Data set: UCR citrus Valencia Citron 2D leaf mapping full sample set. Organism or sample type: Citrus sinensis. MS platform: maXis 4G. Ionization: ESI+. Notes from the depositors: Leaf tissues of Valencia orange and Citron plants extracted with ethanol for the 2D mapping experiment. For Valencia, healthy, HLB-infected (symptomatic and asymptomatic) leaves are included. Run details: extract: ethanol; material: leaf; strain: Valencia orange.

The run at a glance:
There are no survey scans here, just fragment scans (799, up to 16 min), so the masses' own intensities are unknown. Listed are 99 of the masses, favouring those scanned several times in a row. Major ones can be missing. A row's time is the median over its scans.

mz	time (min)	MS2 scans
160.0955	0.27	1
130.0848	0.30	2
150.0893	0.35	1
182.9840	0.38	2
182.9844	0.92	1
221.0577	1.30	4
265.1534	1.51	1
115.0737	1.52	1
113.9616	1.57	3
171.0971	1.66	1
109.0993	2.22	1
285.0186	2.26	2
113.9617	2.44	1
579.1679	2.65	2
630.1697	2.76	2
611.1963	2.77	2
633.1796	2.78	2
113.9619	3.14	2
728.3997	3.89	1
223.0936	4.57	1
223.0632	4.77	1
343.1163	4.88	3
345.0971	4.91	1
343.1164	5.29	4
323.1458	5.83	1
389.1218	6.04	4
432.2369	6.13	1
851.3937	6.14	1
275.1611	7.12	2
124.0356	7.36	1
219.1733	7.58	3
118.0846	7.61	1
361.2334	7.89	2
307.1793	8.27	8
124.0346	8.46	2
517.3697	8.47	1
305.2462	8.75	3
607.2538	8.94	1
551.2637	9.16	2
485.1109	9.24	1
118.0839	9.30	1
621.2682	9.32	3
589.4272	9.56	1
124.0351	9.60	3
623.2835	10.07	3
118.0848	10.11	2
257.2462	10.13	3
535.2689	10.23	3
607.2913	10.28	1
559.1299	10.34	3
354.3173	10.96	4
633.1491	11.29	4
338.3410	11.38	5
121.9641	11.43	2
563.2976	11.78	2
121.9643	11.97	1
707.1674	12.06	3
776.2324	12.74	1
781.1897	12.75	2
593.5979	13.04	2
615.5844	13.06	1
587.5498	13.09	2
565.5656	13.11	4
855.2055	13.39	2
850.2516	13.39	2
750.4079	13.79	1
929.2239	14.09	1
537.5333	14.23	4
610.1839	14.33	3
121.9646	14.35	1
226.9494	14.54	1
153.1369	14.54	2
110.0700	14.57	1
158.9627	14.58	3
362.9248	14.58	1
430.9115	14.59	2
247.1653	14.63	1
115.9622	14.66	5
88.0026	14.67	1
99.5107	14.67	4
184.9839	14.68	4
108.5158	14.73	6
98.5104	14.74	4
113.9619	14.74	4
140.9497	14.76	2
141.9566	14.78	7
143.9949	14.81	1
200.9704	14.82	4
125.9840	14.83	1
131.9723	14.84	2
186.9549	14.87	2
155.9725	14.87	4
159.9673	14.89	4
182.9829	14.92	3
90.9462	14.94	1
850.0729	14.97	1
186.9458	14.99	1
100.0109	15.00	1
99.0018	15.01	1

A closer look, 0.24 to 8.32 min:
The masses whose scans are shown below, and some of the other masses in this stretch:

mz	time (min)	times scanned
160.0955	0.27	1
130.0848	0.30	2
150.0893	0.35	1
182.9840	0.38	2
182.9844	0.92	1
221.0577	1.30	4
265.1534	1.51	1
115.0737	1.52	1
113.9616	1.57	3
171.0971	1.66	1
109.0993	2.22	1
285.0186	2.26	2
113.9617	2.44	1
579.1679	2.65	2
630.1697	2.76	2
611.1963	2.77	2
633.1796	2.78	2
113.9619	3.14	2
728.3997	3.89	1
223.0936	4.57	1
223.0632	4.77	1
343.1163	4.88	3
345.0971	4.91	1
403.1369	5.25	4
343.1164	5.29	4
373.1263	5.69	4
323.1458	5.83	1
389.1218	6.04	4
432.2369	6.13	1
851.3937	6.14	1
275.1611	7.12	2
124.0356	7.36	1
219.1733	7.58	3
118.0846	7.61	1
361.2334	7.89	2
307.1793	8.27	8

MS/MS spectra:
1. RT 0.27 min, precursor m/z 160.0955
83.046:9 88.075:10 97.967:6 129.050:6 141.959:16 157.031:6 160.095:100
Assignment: Tentative composition C7H14NO3+. A better scan would help confirm this.

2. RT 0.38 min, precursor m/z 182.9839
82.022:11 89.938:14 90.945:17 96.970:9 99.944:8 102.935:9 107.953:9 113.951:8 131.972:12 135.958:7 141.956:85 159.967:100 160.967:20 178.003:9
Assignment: Likely inorganic or metal-containing ion. Estimated probability 0.80.

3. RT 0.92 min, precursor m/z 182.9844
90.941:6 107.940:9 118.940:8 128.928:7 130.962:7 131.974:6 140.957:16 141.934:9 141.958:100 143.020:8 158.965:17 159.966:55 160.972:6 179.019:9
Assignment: Likely inorganic or metal-containing ion. A better scan would help confirm this. Estimated probability 0.78.

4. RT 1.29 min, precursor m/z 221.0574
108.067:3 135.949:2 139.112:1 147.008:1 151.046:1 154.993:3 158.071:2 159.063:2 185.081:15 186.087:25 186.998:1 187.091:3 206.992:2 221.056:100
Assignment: Composition C10H10ClN4+; not identified further. A better scan would help confirm this.

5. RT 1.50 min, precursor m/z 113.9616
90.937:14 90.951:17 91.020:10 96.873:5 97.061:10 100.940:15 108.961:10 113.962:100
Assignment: Likely inorganic or metal-containing ion. A better scan would help confirm this. Estimated probability 0.56.

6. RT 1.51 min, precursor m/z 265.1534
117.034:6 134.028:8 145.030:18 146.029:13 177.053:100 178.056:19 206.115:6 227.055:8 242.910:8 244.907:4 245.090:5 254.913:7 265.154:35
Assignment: Likely Feruloylputrescine, COc1cc(C=CC(=O)NCCCCN)ccc1O (C14H20N2O3, [M+H]+). Estimated probability 0.74. Class: Cinnamic acids and derivatives. A better scan would help confirm this.
Chance of each structure for C14H20N2O3 [M+H]+: 0.74 Feruloylputrescine, COc1cc(C=CC(=O)NCCCCN)ccc1O; 0.26 none of these
Peak formulas, by exact mass: 117.034: C8H5O+ (C6H16N2O2 lost); 177.053: C10H9O3+ feruloyl acylium; 265.154: precursor

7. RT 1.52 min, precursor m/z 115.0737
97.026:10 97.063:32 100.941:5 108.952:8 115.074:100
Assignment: C6H11O2+; most likely C6H10O2 as [M+H]+. No structure assigned. Estimated probability 0.84.
Peak formulas, by exact mass: 97.063: C6H9O+ (H2O lost); 115.074: precursor

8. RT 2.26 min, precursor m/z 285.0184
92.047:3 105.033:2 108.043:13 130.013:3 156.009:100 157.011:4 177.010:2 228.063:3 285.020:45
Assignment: Likely Sulfachloropyridazine, Nc1ccc(S(=O)(=O)Nc2ccc(Cl)nn2)cc1 (C10H9ClN4O2S, [M+H]+). Estimated probability 0.88. Class: Benzene and substituted derivatives.
Chance of each structure for C10H9ClN4O2S [M+H]+: 0.88 Sulfachloropyridazine, Nc1ccc(S(=O)(=O)Nc2ccc(Cl)nn2)cc1; 0.04 Sulfaclozine, Nc1ccc(S(=O)(=O)Nc2cncc(Cl)n2)cc1; 0.08 none of these
Peak formulas, by exact mass: 108.043: C6H6NO+ (C4H4ClN3OS lost); 285.020: precursor

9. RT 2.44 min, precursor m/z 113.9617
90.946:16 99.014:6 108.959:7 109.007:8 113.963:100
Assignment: Likely inorganic or metal-containing ion. A better scan would help confirm this. Estimated probability 0.66.

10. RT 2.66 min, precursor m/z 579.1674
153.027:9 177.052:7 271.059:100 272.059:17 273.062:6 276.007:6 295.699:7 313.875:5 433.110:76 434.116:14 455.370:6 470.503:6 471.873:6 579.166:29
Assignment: [M+H]+ of C27H30O14; a weak lead is Rhoifolin, CC1OC(OC2C(Oc3cc(O)c4c(=O)cc(-c5ccc(O)cc5)oc4c3)OC(CO)C(O)C2O)C(O)C(O)C1O or something close to it. A better scan would help confirm this. Estimated probability 0.54.
Chance of each structure for C27H30O14 [M+H]+: 0.09 Rhoifolin, CC1OC(OC2C(Oc3cc(O)c4c(=O)cc(-c5ccc(O)cc5)oc4c3)OC(CO)C(O)C2O)C(O)C(O)C1O; 0.03 Isorhoifolin, CC1OC(OCC2OC(Oc3cc(O)c4c(=O)cc(-c5ccc(O)cc5)oc4c3)C(O)C(O)C2O)C(O)C(O)C1O; 0.88 none of these
Peak formulas, by exact mass: 271.059: C15H11O5+; 433.110: C21H21O10+ (C6H10O4 lost); 579.166: precursor

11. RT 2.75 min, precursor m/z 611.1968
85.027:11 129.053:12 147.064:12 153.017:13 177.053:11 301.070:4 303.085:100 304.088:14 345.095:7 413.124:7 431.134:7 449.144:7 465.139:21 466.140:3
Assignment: [M+H]+ of Hesperidin (C28H34O15); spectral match. C1(O)C(Oc2cc(O)c3c(c2)OC(c2ccc(OC)c(O)c2)CC3=O)OC(COC2OC(C)C(O)C(O)C2O)C(O)C1O The spectrum does not separate it from Neohesperidin (COc1ccc(C2CC(=O)c3c(O)cc(OC4OC(CO)C(O)C(O)C4OC4OC(C)C(O)C(O)C4O)cc3O2)cc1O). (Flavonoids).
Peak formulas, by exact mass: 85.027: C4H5O2+; 147.064: C6H11O4+; 153.017: C7H5O4+; 177.053: C10H9O3+; 303.085: C16H15O6+; 345.095: C18H17O7+; 413.124: C22H21O8+ (C6H14O7 lost); 431.134: C22H23O9+ (C6H12O6 lost); 449.144: C22H25O10+ (C6H10O5 lost); 465.139: C22H25O11+ (C6H10O4 lost)

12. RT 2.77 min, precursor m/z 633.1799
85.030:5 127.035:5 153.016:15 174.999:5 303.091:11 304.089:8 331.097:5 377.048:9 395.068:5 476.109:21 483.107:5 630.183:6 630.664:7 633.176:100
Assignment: Comes out with scan 11, and the two masses fit one molecule, C28H34O15, as [M+H]+ there and [M+Na]+ here. That would make the ion C28H34NaO15+.
Chance of each structure for C28H34O15 [M+Na]+: 0.27 Hesperidin, COc1ccc(C2CC(=O)c3c(O)cc(OC4OC(COC5OC(C)C(O)C(O)C5O)C(O)C(O)C4O)cc3O2)cc1O; 0.73 none of these
Peak formulas, by exact mass: 127.035: C4H8NaO3+; 153.016: C5H6NaO4+; 174.999: C7H4NaO4+; 303.091: C9H19O11+

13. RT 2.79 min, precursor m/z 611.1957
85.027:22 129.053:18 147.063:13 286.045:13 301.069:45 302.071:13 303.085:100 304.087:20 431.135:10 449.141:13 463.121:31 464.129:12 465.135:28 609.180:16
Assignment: [M+H]+ of C28H34O15; a weak lead is Hesperidin, COc1ccc(C2CC(=O)c3c(O)cc(OC4OC(COC5OC(C)C(O)C(O)C5O)C(O)C(O)C4O)cc3O2)cc1O or something close to it. Estimated probability 0.66. Class: Flavonoids.
Peak formulas, by exact mass: 85.027: C4H5O2+; 129.053: C6H9O3+; 301.069: C16H13O6+; 303.085: C16H15O6+; 431.135: C22H23O9+ (C6H12O6 lost); 449.141: C22H25O10+ (C6H10O5 lost); 463.121: C22H23O11+ (C6H12O4 lost); 465.135: C22H25O11+ (C6H10O4 lost)

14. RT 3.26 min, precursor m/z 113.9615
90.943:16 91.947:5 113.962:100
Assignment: Likely inorganic or metal-containing ion. A better scan would help confirm this. Estimated probability 0.70.

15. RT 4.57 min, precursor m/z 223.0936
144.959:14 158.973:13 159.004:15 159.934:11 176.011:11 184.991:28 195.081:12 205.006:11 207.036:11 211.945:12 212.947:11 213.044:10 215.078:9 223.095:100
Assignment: Composition C10H16NaO4+; not identified further. This ion alone may not settle the call. Much of the strong signal is not assigned to this ion.

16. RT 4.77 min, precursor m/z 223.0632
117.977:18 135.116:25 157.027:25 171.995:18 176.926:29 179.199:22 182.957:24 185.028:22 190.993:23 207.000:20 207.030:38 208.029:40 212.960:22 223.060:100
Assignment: Likely siloxane background ion. A better scan would help confirm this. Estimated probability 0.93.

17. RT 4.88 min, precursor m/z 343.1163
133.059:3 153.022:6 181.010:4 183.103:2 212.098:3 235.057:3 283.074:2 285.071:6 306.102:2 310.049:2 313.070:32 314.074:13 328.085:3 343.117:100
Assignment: C19H19O6+; most likely C19H18O6 as [M+H]+. No structure assigned.

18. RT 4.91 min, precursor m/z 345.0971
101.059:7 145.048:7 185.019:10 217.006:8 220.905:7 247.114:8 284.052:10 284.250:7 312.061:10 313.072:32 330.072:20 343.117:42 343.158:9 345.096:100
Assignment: Tentative composition C18H17O7+.

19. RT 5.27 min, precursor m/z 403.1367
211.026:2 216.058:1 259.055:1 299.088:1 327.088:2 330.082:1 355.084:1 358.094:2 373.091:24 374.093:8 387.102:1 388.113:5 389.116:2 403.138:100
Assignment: Tentative composition C21H23O8+. Estimated probability 0.66. Class: Flavonoids.
Chance of each structure for C21H22O8 [M+H]+: 0.23 Nobiletin, COc1ccc(-c2cc(=O)c3c(OC)c(OC)c(OC)c(OC)c3o2)cc1OC; 0.05 COc1ccc(OC)c(-c2cc(=O)c3c(OC)c(OC)c(OC)c(OC)c3o2)c1; 0.72 none of these
Peak formulas, by exact mass: 327.088: C18H15O6+ (C3H8O2 lost); 373.091: C19H17O8+ (C2H6 lost); 403.138: precursor

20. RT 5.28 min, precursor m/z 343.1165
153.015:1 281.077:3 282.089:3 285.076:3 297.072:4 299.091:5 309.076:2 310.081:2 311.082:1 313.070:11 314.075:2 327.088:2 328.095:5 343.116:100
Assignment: [M+H]+ of C19H18O6. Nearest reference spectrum Scutellarein tetramethyl ether, COc1ccc(-c2cc(=O)c3c(OC)c(OC)c(OC)cc3o2)cc1; the fit is partial, so an isomer is as likely. Alternative with the same formula: zapotin (COc1cccc(OC)c1-c1cc(=O)c2c(OC)c(OC)ccc2o1). Class: Phenylpropanoids and polyketides / Flavonoids.
Peak formulas, by exact mass: 285.076: C16H13O5+ (C3H6O lost); 299.091: C17H15O5+ (C2H4O lost); 309.076: C18H13O5+; 313.070: C17H13O6+ (C2H6 lost); 327.088: C18H15O6+ (CH4 lost); 343.116: precursor

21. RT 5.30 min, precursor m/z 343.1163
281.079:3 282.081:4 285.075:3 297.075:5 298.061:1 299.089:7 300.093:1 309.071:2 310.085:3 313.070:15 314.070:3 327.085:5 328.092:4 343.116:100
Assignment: Scutellarein tetramethyl ether, COc1ccc(-c2cc(=O)c3c(OC)c(OC)c(OC)cc3o2)cc1 or a close isomer (C19H18O6, [M+H]+). Estimated probability 0.96. Class: Flavonoids.
Chance of each structure for C19H18O6 [M+H]+: 0.39 Scutellarein tetramethyl ether, COc1ccc(-c2cc(=O)c3c(OC)c(OC)c(OC)cc3o2)cc1; 0.03 2-(4-hydroxy-3-methylphenyl)-5,6,7-trimethoxychromen-4-one, COc1cc2oc(-c3ccc(O)c(C)c3)cc(=O)c2c(OC)c1OC; 0.58 none of these
Peak formulas, by exact mass: 281.079: C17H13O4+ (C2H6O2 lost); 285.075: C16H13O5+ (C3H6O lost); 297.075: C17H13O5+ (C2H6O lost); 299.089: C17H15O5+ (C2H4O lost); 313.070: C17H13O6+ (C2H6 lost); 327.085: C18H15O6+ (CH4 lost); 343.116: precursor

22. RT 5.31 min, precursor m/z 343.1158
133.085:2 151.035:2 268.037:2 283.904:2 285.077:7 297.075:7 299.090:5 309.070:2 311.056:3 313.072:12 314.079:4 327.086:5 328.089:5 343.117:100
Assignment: C19H19O6+; most likely C19H18O6 as [M+H]+. No structure assigned.

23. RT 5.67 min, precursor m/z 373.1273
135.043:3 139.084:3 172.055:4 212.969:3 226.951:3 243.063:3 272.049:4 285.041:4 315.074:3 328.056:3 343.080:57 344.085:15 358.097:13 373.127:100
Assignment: C20H21O7+; most likely C20H20O7 as [M+H]+. No structure assigned. Estimated probability 0.96. Class: Flavonoids.
Chance of each structure for C20H20O7 [M+H]+: 0.28 Tangeritin, COc1ccc(-c2cc(=O)c3c(OC)c(OC)c(OC)c(OC)c3o2)cc1; 0.06 Auranetin, COc1ccc(-c2oc3c(OC)c(OC)c(OC)cc3c(=O)c2OC)cc1; 0.66 none of these
Peak formulas, by exact mass: 135.043: C8H7O2+; 243.063: C14H11O4+ (C6H10O3 lost); 343.080: C18H15O7+ (C2H6 lost); 373.127: precursor

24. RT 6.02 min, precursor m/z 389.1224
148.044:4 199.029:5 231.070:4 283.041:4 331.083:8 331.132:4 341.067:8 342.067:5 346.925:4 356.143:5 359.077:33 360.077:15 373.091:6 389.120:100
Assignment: C20H21O8+; most likely C20H20O8 as [M+H]+. No structure assigned. Estimated probability 0.99. Class: Flavonoids.
Chance of each structure for C20H20O8 [M+H]+: 0.07 5-Demethylnobiletin, COc1ccc(-c2cc(=O)c3c(O)c(OC)c(OC)c(OC)c3o2)cc1OC; 0.04 UNII-8YB4C23QVN, COc1ccc(-c2cc(=O)c3c(OC)c(OC)c(O)c(OC)c3o2)cc1OC; 0.89 none of these
Peak formulas, by exact mass: 331.083: C17H15O7+ (C3H6O lost); 341.067: C18H13O7+; 359.077: C18H15O8+ (C2H6 lost); 373.091: C19H17O8+ (CH4 lost); 389.120: precursor

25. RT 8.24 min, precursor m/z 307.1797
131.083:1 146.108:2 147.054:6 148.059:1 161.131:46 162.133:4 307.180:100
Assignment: [M+H]+ of Fenazaquin (C20H22N2O); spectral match. CC(C)(C)c1ccc(CCOc2ncnc3ccccc23)cc1 A positional isomer or stereoisomer could give the same spectrum. (Diazanaphthalenes).
Peak formulas, by exact mass: 147.054: C8H7N2O+ (*Oc1ncnc2ccccc12); 161.131: C12H17+ (*CCc1ccc(C(C)(C)C)cc1); 307.180: precursor

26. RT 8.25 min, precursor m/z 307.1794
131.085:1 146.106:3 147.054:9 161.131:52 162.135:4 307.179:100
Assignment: [M+H]+, C20H22N2O, CC(C)(C)c1ccc(CCOc2ncnc3ccccc23)cc1, Fenazaquin [level 2]. Compound class: Organoheterocyclic compounds > Diazanaphthalenes.
Peak formulas, by exact mass: 131.085: C10H11+ (C10H12N2O lost); 147.054: C8H7N2O+ (*Oc1ncnc2ccccc12); 161.131: C12H17+ (*CCc1ccc(C(C)(C)C)cc1); 307.179: precursor

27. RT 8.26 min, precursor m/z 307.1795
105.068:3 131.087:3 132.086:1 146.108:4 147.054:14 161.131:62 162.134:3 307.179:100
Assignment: [M+H]+ of Fenazaquin (C20H22N2O); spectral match. CC(C)(C)c1ccc(CCOc2ncnc3ccccc23)cc1. Compound class: Organoheterocyclic compounds / Diazanaphthalenes.
Peak formulas, by exact mass: 147.054: C8H7N2O+ (*Oc1ncnc2ccccc12); 161.131: C12H17+ (*CCc1ccc(C(C)(C)C)cc1); 307.179: precursor

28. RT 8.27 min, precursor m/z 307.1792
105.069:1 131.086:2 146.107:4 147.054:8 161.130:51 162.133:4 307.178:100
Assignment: Putatively Fenazaquin (C20H22N2O, [M+H]+): CC(C)(C)c1ccc(CCOc2ncnc3ccccc23)cc1 Regioisomers cannot be ruled out by MS2. Class: Organoheterocyclic compounds / Diazanaphthalenes.
Peak formulas, by exact mass: 105.069: C8H9+; 131.086: C10H11+ (C10H12N2O lost); 147.054: C8H7N2O+ (*Oc1ncnc2ccccc12); 307.178: precursor

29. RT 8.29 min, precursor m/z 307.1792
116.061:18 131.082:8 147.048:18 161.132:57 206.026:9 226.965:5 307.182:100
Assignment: Composition C20H23N2O+; not identified further. Estimated probability 1.00. Class: Diazanaphthalenes.
Peak formulas, by exact mass: 161.132: C12H17+ (C8H6N2O lost); 307.182: precursor

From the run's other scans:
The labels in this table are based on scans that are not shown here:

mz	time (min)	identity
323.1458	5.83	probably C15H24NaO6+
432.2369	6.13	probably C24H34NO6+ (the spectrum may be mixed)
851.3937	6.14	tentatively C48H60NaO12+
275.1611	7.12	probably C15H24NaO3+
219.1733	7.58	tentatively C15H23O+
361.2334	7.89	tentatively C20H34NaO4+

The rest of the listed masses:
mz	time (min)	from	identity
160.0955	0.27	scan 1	tentatively C7H14NO3+
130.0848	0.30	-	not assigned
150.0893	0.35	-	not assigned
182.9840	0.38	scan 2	probably an inorganic or metal-containing ion
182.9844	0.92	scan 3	probably an inorganic or metal-containing ion
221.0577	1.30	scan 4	probably C10H10ClN4+
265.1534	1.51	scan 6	likely Feruloylputrescine, C14H20N2O3 [M+H]+
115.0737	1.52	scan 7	probably C6H10O2 [M+H]+
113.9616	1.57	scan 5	probably an inorganic or metal-containing ion
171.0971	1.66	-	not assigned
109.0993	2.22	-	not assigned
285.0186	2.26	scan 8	likely Sulfachloropyridazine, C10H9ClN4O2S [M+H]+, often an added standard
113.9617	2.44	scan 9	probably an inorganic or metal-containing ion
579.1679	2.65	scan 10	tentatively Rhoifolin or an isomer, C27H30O14 [M+H]+
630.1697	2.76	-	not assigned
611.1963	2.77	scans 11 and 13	putatively Hesperidin or an isomer, C28H34O15 [M+H]+
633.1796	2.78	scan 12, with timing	probably [M+Na]+ of the molecule that gives 611.1963 (putatively Hesperidin or an isomer)
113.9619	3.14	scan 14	probably an inorganic or metal-containing ion
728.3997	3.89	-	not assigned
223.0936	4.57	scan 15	probably C10H16NaO4+ (the spectrum may be mixed)
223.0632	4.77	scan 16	probably a siloxane background ion
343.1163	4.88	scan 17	probably C19H18O6 [M+H]+
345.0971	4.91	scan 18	tentatively C18H17O7+
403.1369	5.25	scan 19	tentatively C21H23O8+
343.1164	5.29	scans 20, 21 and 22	Scutellarein tetramethyl ether or an isomer, C19H18O6 [M+H]+
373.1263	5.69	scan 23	probably C20H20O7 [M+H]+
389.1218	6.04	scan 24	probably C20H20O8 [M+H]+
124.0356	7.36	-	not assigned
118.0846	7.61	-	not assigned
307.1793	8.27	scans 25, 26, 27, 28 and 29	putatively Fenazaquin, C20H22N2O [M+H]+

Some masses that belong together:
- At 2.77 min, 2 masses probably come from one molecule, putatively Hesperidin or an isomer (C28H34O15): 611.1963 [M+H]+ and 633.1796 [M+Na]+.